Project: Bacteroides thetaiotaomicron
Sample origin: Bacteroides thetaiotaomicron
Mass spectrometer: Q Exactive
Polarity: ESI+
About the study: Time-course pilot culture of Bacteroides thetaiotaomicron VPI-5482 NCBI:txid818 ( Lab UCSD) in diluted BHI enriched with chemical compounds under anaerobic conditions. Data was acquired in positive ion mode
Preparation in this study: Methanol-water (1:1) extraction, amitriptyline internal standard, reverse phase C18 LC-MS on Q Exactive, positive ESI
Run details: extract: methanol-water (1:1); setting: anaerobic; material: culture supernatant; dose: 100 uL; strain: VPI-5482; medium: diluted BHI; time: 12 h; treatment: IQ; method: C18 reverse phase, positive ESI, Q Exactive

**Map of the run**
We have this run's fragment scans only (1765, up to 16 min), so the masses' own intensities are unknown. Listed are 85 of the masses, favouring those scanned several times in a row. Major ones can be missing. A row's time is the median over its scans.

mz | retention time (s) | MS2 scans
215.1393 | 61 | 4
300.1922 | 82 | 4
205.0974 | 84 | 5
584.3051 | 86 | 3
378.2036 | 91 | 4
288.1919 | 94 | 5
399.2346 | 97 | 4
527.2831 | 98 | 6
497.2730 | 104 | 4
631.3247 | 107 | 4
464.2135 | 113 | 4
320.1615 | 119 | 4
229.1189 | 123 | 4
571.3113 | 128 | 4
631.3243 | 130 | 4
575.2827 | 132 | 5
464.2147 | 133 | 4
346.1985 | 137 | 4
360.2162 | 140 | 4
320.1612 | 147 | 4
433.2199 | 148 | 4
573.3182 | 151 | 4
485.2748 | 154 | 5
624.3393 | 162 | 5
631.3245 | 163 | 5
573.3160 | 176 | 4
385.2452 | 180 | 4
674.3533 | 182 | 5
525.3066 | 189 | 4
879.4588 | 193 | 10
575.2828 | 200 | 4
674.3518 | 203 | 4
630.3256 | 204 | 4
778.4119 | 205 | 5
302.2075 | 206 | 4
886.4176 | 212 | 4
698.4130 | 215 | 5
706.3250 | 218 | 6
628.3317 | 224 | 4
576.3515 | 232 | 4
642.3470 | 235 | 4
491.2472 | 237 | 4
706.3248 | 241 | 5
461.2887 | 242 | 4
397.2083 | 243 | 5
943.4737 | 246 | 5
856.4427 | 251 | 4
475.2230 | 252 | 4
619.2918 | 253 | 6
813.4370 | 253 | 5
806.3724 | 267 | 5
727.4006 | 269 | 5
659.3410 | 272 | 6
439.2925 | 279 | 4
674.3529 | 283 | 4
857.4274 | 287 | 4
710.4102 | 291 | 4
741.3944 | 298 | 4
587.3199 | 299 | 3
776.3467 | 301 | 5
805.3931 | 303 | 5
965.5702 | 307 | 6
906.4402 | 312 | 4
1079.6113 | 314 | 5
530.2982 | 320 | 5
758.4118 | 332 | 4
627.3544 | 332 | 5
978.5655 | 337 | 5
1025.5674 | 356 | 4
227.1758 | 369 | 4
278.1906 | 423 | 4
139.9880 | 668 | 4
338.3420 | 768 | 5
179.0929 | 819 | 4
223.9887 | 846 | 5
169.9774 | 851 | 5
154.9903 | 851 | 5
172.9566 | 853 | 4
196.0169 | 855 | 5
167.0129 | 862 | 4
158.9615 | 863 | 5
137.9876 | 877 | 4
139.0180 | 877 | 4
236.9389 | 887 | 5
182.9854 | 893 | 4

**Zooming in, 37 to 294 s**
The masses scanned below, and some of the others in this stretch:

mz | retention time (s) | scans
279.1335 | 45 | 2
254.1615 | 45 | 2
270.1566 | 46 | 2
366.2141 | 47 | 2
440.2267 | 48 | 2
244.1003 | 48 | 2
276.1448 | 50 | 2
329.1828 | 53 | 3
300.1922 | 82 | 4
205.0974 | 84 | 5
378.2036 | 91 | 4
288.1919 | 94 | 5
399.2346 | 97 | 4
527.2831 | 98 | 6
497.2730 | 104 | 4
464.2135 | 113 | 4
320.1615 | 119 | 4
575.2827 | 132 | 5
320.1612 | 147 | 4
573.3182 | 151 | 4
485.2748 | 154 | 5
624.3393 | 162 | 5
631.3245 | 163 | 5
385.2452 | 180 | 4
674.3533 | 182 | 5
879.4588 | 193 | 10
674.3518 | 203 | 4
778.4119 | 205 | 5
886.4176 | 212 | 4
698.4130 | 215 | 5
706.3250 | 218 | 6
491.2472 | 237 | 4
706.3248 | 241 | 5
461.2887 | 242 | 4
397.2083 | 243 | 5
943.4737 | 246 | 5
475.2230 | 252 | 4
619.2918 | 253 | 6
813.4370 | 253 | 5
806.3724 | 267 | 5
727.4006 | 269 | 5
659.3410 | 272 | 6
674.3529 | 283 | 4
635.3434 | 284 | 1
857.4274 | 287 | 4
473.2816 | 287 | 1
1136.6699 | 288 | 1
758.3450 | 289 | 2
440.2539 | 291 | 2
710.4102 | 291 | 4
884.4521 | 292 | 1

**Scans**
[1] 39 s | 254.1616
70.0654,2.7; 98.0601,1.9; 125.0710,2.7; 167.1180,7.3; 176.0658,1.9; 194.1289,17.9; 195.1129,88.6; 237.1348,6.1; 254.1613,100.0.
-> [M+H]+ of C11H19N5O2; a weak lead is Verpacamide A, NC(N)=NCCCC1NC(=O)C2CCCN2C1=O or something close to it.
Assigned peaks:
  167.1180 C9H15N2O+ loss of C2H5N3O
  194.1289 C10H16N3O+ loss of CH4N2O
  195.1129 C10H15N2O2+ loss of CH5N3
  237.1348 C11H17N4O2+ loss of NH3
  254.1613 precursor

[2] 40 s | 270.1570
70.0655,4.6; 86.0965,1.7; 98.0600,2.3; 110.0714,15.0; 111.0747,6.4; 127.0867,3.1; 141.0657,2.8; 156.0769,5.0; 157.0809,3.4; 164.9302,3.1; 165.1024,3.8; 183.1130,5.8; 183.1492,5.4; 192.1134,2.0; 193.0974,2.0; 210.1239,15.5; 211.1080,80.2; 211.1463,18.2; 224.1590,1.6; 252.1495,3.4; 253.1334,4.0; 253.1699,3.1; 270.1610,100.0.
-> Ranked ion formulas (unconfirmed): C11H20N5O3+, score 0.76. Top candidate: [M+H]+ of C11H19N5O3. Under C11H20N5O3+: peaks explained: 211.1080 C10H15N2O3+, 210.1239 C10H16N3O2+, 183.1492 C10H19N2O+, 183.1130 C9H15N2O2+, 165.1024 C9H13N2O+, 156.0769 C6H10N3O2+, 110.0714 C5H8N3+, 70.0655 C4H8N+. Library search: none.

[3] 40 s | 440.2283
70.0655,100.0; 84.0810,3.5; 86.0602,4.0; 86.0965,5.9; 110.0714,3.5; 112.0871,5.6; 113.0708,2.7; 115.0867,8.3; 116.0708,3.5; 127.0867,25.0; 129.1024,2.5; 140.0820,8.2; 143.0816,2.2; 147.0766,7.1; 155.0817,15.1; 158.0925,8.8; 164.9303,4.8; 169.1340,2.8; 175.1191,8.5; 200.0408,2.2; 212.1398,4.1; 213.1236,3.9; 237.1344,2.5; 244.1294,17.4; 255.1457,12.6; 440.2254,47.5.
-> By mass alone: 158.0925 C6H12N3O2+, 155.0817 C7H11N2O2+, 147.0766 C5H11N2O3+, 140.0820 C6H10N3O+, 127.0867 C6H11N2O+, 115.0867 C5H11N2O+, 112.0871 C5H10N3+, 86.0965 C5H12N+, 70.0655 C4H8N+. Commonly read as 70.0655 (proline immonium), though other structures fit. Formula: undetermined. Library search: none.

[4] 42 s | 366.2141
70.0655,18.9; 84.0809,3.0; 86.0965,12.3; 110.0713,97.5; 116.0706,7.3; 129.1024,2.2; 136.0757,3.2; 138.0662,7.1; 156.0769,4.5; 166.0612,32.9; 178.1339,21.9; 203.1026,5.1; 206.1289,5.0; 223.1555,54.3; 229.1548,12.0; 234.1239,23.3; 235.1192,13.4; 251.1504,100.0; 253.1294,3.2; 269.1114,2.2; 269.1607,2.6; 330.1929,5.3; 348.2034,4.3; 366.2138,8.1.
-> [M+H]+ of C17H27N5O4; a weak lead is CC(C)CC(N)C(=O)NC(Cc1cnc[nH]1)C(=O)N1CCCC1C(=O)O or something close to it.
Assigned peaks:
  70.0655 C4H8N+
  86.0965 C5H12N+
  110.0713 C5H8N3+
  116.0706 C5H10NO2+
  138.0662 C6H8N3O+
  156.0769 C6H10N3O2+
  166.0612 C7H8N3O2+
  178.1339 C10H16N3+
  203.1026 C8H15N2O4+
  206.1289 C11H16N3O+
  223.1555 C11H19N4O+
  229.1548 C11H21N2O3+
  234.1239 C12H16N3O2+
  235.1192 C11H15N4O2+
  251.1504 C12H19N4O2+
  330.1929 C17H24N5O2+ loss of 2 H2O
  348.2034 C17H26N5O3+ loss of H2O
  366.2138 precursor
Candidates for C17H27N5O4 [M+H]+, with the chance of each:
  CC(C)CC(N)C(=O)NC(Cc1cnc[nH]1)C(=O)N1CCCC1C(=O)O 0.39
  CCC(C)C(N)C(=O)NC(Cc1cnc[nH]1)C(=O)N1CCCC1C(=O)O 0.17
  none of these 0.44

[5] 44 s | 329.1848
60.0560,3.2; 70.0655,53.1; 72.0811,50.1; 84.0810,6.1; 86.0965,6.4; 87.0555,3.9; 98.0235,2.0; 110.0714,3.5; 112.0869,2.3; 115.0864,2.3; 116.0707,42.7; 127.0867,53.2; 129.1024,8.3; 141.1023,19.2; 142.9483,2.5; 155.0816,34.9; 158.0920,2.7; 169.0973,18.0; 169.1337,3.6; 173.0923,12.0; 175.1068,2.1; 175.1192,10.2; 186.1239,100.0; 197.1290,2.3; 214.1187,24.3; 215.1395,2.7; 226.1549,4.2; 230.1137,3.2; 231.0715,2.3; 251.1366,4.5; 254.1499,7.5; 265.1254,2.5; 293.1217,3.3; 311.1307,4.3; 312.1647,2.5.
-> By mass alone: 173.0923 C7H13N2O3+, 169.0973 C8H13N2O2+, 155.0816 C7H11N2O2+, 141.1023 C7H13N2O+, 129.1024 C6H13N2O+, 127.0867 C6H11N2O+, 116.0707 C5H10NO2+, 86.0965 C5H12N+, 84.0810 C5H10N+, 72.0811 C4H10N+, 70.0655 C4H8N+. Commonly read as 70.0655 (proline immonium), though other structures fit. Formula: undetermined. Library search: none.

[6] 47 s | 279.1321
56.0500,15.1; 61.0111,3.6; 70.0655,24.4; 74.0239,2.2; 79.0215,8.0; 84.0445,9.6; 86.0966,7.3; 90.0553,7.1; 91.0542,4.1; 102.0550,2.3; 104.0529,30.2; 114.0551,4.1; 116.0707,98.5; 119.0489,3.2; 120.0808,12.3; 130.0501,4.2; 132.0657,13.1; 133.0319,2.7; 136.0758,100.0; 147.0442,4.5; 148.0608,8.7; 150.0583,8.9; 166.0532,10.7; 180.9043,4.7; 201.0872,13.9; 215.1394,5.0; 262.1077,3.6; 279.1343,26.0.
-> [M+H]+ of C14H18N2O4; a weak lead is tyrosyl-proline, NC(Cc1ccc(O)cc1)C(=O)N1CCCC1C(=O)O or something close to it.
Assigned peaks:
  56.0500 C3H6N+
  70.0655 C4H8N+
  84.0445 C4H6NO+
  86.0966 C5H12N+
  90.0553 C3H8NO2+
  91.0542 C7H7+
  114.0551 C5H8NO2+
  116.0707 C5H10NO2+
  120.0808 C8H10N+
  130.0501 C5H8NO3+
  132.0657 C5H10NO3+
  136.0758 C8H10NO+
  147.0442 C9H7O2+
  148.0608 C5H10NO4+
  166.0532 C11H6N2+•
  201.0872 C8H13N2O4+ loss of C6H6
  279.1343 precursor

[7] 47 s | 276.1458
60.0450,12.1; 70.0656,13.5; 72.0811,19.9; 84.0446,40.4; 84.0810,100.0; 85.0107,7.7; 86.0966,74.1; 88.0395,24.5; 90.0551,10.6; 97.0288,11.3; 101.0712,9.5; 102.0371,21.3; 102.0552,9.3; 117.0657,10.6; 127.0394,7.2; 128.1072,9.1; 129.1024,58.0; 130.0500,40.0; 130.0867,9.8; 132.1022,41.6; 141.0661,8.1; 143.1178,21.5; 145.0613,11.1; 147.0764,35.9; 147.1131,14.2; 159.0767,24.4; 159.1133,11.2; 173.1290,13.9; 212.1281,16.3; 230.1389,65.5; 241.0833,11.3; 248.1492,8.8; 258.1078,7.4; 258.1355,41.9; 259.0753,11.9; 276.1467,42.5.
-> Best ion formula, uncertain: C12H22NO6+. This scan alone may not settle the call.
Assigned peaks:
  60.0450 C2H6NO+
  70.0656 C4H8N+
  72.0811 C4H10N+
  84.0446 C4H6NO+
  84.0810 C5H10N+
  86.0966 C5H12N+
  88.0395 C3H6NO2+
  90.0551 C3H8NO2+
  97.0288 C5H5O2+
  102.0552 C4H8NO2+
  127.0394 C6H7O3+
  128.1072 C7H14NO+
  130.0500 C5H8NO3+
  130.0867 C6H12NO2+
  132.1022 C6H14NO2+
  212.1281 C11H18NO3+ loss of CH2O2 + H2O
  230.1389 C11H20NO4+ loss of CH2O2
  248.1492 C11H22NO5+ loss of CO
  276.1467 precursor

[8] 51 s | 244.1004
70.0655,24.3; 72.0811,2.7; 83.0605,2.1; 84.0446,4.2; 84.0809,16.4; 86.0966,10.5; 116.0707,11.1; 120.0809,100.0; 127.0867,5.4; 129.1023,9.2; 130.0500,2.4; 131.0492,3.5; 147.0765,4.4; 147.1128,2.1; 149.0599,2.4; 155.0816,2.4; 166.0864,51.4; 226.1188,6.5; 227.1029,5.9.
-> Ranked ion formulas (unconfirmed): C11H18NO3S+, score 0.60. Top candidate: [M+H]+ of C11H17NO3S. Under C11H18NO3S+: fragments: 166.0864 C9H12NO2+, 120.0809 C8H10N+, 116.0707 C5H10NO2+, 86.0966 C5H12N+, 84.0809 C5H10N+, 84.0446 C4H6NO+, 70.0655 C4H8N+. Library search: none.

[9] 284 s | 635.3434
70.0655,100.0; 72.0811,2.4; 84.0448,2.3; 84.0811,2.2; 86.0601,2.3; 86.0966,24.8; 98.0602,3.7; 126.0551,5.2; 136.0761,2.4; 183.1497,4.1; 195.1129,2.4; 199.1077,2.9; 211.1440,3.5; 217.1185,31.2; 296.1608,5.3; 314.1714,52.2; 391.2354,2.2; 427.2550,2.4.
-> Best ion formula, uncertain: C30H47N6O9+.
Assigned peaks:
  70.0655 C4H8N+
  86.0966 C5H12N+
  126.0551 C6H8NO2+
  183.1497 C10H19N2O+
  217.1185 C9H17N2O4+
  296.1608 C14H22N3O4+
  314.1714 C14H24N3O5+

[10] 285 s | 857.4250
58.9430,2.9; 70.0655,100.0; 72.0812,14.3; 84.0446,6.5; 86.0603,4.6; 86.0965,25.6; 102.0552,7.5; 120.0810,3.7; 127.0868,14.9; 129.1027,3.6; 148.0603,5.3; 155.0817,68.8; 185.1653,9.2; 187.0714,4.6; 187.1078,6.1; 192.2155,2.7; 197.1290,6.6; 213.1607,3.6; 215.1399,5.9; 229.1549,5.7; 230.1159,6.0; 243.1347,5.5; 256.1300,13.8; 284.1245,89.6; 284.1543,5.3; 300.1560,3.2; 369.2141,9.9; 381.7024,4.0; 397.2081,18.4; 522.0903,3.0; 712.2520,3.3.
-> By mass alone: 155.0817 C7H11N2O2+, 127.0868 C6H11N2O+, 102.0552 C4H8NO2+, 86.0965 C5H12N+, 84.0446 C4H6NO+, 72.0812 C4H10N+, 70.0655 C4H8N+. Commonly read as 86.0965 (leucine or isoleucine immonium), 70.0655 (proline immonium), though other structures fit. Formula: undetermined. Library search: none.

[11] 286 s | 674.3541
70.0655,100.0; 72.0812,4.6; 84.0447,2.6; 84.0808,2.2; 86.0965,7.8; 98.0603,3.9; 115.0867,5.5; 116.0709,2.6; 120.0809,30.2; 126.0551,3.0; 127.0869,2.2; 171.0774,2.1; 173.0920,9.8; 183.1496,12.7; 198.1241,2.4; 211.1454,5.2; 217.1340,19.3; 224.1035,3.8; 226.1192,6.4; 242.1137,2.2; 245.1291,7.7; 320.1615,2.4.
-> [M+H]+ of C32H47N7O9; a weak lead is CC(C)C(NC(=O)C(CO)NC(=O)C(CCC(N)=O)NC(=O)C1CCCN1C(=O)C1CCCN1C(=O)C(N)Cc1ccccc1)C(=O)O or something close to it.
Assigned peaks:
  70.0655 C4H8N+
  72.0812 C4H10N+
  86.0965 C5H12N+
  115.0867 C5H11N2O+
  120.0809 C8H10N+
  173.0920 C7H13N2O3+
  183.1496 C10H19N2O+
  217.1340 C13H17N2O+
  226.1192 C10H16N3O3+
  245.1291 C14H17N2O2+

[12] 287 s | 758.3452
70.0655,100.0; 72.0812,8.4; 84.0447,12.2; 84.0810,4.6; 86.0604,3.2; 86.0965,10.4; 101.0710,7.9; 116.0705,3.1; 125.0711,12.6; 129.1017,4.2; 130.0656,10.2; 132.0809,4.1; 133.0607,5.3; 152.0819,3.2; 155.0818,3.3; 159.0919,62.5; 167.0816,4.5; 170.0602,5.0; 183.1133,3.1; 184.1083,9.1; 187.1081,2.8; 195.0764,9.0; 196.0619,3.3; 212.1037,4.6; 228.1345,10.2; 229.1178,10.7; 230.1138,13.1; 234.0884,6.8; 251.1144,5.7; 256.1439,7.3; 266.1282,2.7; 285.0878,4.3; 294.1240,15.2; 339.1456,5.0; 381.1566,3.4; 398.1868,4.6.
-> Best ion formula, uncertain: C34H48N9O11+. This scan alone may not settle the call.
Assigned peaks:
  70.0655 C4H8N+
  72.0812 C4H10N+
  84.0447 C4H6NO+
  84.0810 C5H10N+
  86.0965 C5H12N+
  101.0710 C4H9N2O+
  125.0711 C6H9N2O+
  129.1017 C6H13N2O+
  130.0656 C9H8N+
  132.0809 C9H10N+
  133.0607 C4H9N2O3+
  159.0919 C10H11N2+
  167.0816 C8H11N2O2+
  170.0602 C11H8NO+
  184.1083 C8H14N3O2+
  195.0764 C9H11N2O3+
  212.1037 C9H14N3O3+
  228.1345 C10H18N3O3+
  229.1178 C10H17N2O4+
  230.1138 C9H16N3O4+
  234.0884 C11H12N3O3+
  251.1144 C11H15N4O3+
  256.1439 C15H18N3O+
  294.1240 C17H16N3O2+
  398.1868 C25H24N3O2+

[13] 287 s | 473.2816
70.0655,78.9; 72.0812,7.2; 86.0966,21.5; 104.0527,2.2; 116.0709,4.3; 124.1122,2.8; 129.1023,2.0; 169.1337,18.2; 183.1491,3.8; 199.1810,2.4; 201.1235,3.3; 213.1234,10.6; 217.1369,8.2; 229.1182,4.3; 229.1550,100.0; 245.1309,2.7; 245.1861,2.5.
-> By mass alone: 169.1337 C9H17N2O+, 86.0966 C5H12N+, 72.0812 C4H10N+, 70.0655 C4H8N+. Commonly read as 86.0966 (leucine or isoleucine immonium), 70.0655 (proline immonium), though other structures fit. Formula: undetermined. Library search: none.

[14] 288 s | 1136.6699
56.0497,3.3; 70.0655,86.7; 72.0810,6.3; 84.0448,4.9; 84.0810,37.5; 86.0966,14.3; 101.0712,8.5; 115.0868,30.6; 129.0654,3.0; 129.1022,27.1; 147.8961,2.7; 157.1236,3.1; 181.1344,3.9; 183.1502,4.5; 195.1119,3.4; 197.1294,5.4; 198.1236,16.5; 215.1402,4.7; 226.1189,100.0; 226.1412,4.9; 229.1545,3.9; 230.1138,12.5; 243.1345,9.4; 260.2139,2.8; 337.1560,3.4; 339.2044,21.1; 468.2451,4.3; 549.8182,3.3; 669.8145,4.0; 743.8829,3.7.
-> By mass alone: 129.1022 C6H13N2O+, 115.0868 C5H11N2O+, 101.0712 C4H9N2O+, 86.0966 C5H12N+, 84.0810 C5H10N+, 72.0810 C4H10N+, 70.0655 C4H8N+. Commonly read as 84.0810 (lysine or pipecolate immonium), 70.0655 (proline immonium), though other structures fit. Formula: undetermined. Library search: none.

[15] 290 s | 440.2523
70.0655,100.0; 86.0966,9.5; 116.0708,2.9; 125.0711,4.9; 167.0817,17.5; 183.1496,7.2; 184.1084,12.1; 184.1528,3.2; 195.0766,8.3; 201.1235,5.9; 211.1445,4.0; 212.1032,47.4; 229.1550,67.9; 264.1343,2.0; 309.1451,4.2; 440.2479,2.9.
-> Best ion formula, uncertain: C20H34N5O6+. This scan alone may not settle the call.
Assigned peaks:
  70.0655 C4H8N+
  86.0966 C5H12N+
  125.0711 C6H9N2O+
  167.0817 C8H11N2O2+
  183.1496 C10H19N2O+
  184.1084 C8H14N3O2+
  195.0766 C9H11N2O3+
  201.1235 C9H17N2O3+
  211.1445 C11H19N2O2+
  212.1032 C9H14N3O3+
  229.1550 C11H21N2O3+
  309.1451 C15H21N2O5+
  440.2479 precursor

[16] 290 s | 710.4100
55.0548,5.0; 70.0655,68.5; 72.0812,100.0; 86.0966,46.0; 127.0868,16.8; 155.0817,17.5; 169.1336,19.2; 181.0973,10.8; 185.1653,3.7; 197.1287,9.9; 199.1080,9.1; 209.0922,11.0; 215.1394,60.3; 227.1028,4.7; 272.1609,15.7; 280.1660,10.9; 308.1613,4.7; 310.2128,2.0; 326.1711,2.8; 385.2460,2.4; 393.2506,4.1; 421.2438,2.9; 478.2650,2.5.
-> Likely CC(C)CC(NC(=O)C(NC(=O)C1CCCN1C(=O)C(N)CCC(=O)O)C(C)C)C(=O)NCC(=O)N1CCCC1C(=O)NC(C(=O)O)C(C)C or a close isomer (C33H55N7O10, [M+H]+).
Assigned peaks:
  55.0548 C4H7+
  70.0655 C4H8N+
  72.0812 C4H10N+
  86.0966 C5H12N+
  127.0868 C6H11N2O+
  155.0817 C7H11N2O2+
  169.1336 C9H17N2O+
  181.0973 C9H13N2O2+
  197.1287 C10H17N2O2+
  199.1080 C9H15N2O3+
  209.0922 C10H13N2O3+
  215.1394 C10H19N2O3+
  227.1028 C10H15N2O4+
  272.1609 C12H22N3O4+
  280.1660 C14H22N3O3+
  393.2506 C20H33N4O4+

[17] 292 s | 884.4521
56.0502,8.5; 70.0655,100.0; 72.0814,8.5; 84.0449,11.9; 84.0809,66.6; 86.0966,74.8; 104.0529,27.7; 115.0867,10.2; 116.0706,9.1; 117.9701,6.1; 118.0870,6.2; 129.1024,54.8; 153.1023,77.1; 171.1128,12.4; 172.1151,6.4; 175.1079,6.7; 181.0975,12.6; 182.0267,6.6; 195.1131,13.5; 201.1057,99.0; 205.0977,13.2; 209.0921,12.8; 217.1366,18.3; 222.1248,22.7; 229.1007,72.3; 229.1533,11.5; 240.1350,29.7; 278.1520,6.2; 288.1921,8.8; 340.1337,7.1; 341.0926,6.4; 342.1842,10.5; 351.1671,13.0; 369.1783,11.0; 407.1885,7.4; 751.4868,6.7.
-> By mass alone: 171.1128 C8H15N2O2+, 153.1023 C8H13N2O+, 129.1024 C6H13N2O+, 118.0870 C5H12NO2+, 116.0706 C5H10NO2+, 115.0867 C5H11N2O+, 86.0966 C5H12N+, 84.0809 C5H10N+, 84.0449 C4H6NO+, 72.0814 C4H10N+, 70.0655 C4H8N+, 56.0502 C3H6N+. Commonly read as 86.0966 (leucine or isoleucine immonium), 84.0809 (lysine or pipecolate immonium), 70.0655 (proline immonium), though other structures fit. Formula: undetermined. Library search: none.

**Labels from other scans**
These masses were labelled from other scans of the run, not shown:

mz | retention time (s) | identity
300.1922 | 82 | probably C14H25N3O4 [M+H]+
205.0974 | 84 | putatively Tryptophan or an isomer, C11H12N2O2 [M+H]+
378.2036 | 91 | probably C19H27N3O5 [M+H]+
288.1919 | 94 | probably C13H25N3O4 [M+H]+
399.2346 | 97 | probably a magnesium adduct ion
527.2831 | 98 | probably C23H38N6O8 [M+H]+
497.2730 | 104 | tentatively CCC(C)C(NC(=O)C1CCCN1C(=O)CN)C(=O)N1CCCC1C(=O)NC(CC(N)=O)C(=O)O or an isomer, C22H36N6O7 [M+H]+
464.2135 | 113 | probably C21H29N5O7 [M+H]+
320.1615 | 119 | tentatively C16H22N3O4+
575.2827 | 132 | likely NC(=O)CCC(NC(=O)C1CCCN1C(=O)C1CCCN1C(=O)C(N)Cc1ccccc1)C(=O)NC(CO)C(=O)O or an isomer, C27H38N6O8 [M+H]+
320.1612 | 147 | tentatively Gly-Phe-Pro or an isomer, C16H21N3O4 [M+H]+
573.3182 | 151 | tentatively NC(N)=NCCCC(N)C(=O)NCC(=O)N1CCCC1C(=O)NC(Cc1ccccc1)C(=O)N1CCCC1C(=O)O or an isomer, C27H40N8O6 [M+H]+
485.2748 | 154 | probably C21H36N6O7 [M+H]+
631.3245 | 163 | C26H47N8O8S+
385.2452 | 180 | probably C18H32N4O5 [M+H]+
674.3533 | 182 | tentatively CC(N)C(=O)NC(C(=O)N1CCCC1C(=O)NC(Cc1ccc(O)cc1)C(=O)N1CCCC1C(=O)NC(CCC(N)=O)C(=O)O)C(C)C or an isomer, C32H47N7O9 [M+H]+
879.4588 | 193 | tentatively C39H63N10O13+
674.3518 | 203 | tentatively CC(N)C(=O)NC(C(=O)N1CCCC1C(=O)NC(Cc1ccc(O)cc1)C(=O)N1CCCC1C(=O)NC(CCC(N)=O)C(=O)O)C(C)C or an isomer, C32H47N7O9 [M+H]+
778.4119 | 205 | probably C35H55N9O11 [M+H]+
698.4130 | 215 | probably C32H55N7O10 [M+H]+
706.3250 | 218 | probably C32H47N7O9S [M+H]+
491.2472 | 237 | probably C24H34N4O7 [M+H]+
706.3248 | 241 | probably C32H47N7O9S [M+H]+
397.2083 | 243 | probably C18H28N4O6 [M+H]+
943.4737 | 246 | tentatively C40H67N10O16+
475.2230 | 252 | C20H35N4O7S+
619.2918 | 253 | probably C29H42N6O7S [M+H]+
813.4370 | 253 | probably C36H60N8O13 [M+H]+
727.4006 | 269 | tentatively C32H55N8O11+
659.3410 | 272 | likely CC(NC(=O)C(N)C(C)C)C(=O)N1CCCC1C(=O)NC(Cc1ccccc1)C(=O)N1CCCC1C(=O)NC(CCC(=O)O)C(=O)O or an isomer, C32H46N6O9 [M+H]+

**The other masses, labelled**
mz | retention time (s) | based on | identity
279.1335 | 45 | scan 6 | tentatively tyrosyl-proline or an isomer, C14H18N2O4 [M+H]+
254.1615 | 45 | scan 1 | tentatively Verpacamide A or an isomer, C11H19N5O2 [M+H]+
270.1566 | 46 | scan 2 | not assigned
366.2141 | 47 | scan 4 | tentatively CC(C)CC(N)C(=O)NC(Cc1cnc[nH]1)C(=O)N1CCCC1C(=O)O or an isomer, C17H27N5O4 [M+H]+
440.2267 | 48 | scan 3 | not assigned
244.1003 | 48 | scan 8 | not assigned
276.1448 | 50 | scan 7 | tentatively C12H22NO6+
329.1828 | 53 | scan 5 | not assigned
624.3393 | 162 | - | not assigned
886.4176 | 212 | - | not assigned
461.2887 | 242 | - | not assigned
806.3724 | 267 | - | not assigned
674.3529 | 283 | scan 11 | tentatively CC(C)C(NC(=O)C(CO)NC(=O)C(CCC(N)=O)NC(=O)C1CCCN1C(=O)C1CCCN1C(=O)C(N)Cc1ccccc1)C(=O)O or an isomer, C32H47N7O9 [M+H]+
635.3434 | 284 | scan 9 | tentatively C30H47N6O9+
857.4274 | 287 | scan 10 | not assigned
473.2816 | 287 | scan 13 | not assigned
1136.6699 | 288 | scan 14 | not assigned
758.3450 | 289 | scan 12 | tentatively C34H48N9O11+
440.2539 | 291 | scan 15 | tentatively C20H34N5O6+
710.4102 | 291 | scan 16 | likely CC(C)CC(NC(=O)C(NC(=O)C1CCCN1C(=O)C(N)CCC(=O)O)C(C)C)C(=O)NCC(=O)N1CCCC1C(=O)NC(C(=O)O)C(C)C or an isomer, C33H55N7O10 [M+H]+
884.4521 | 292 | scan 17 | not assigned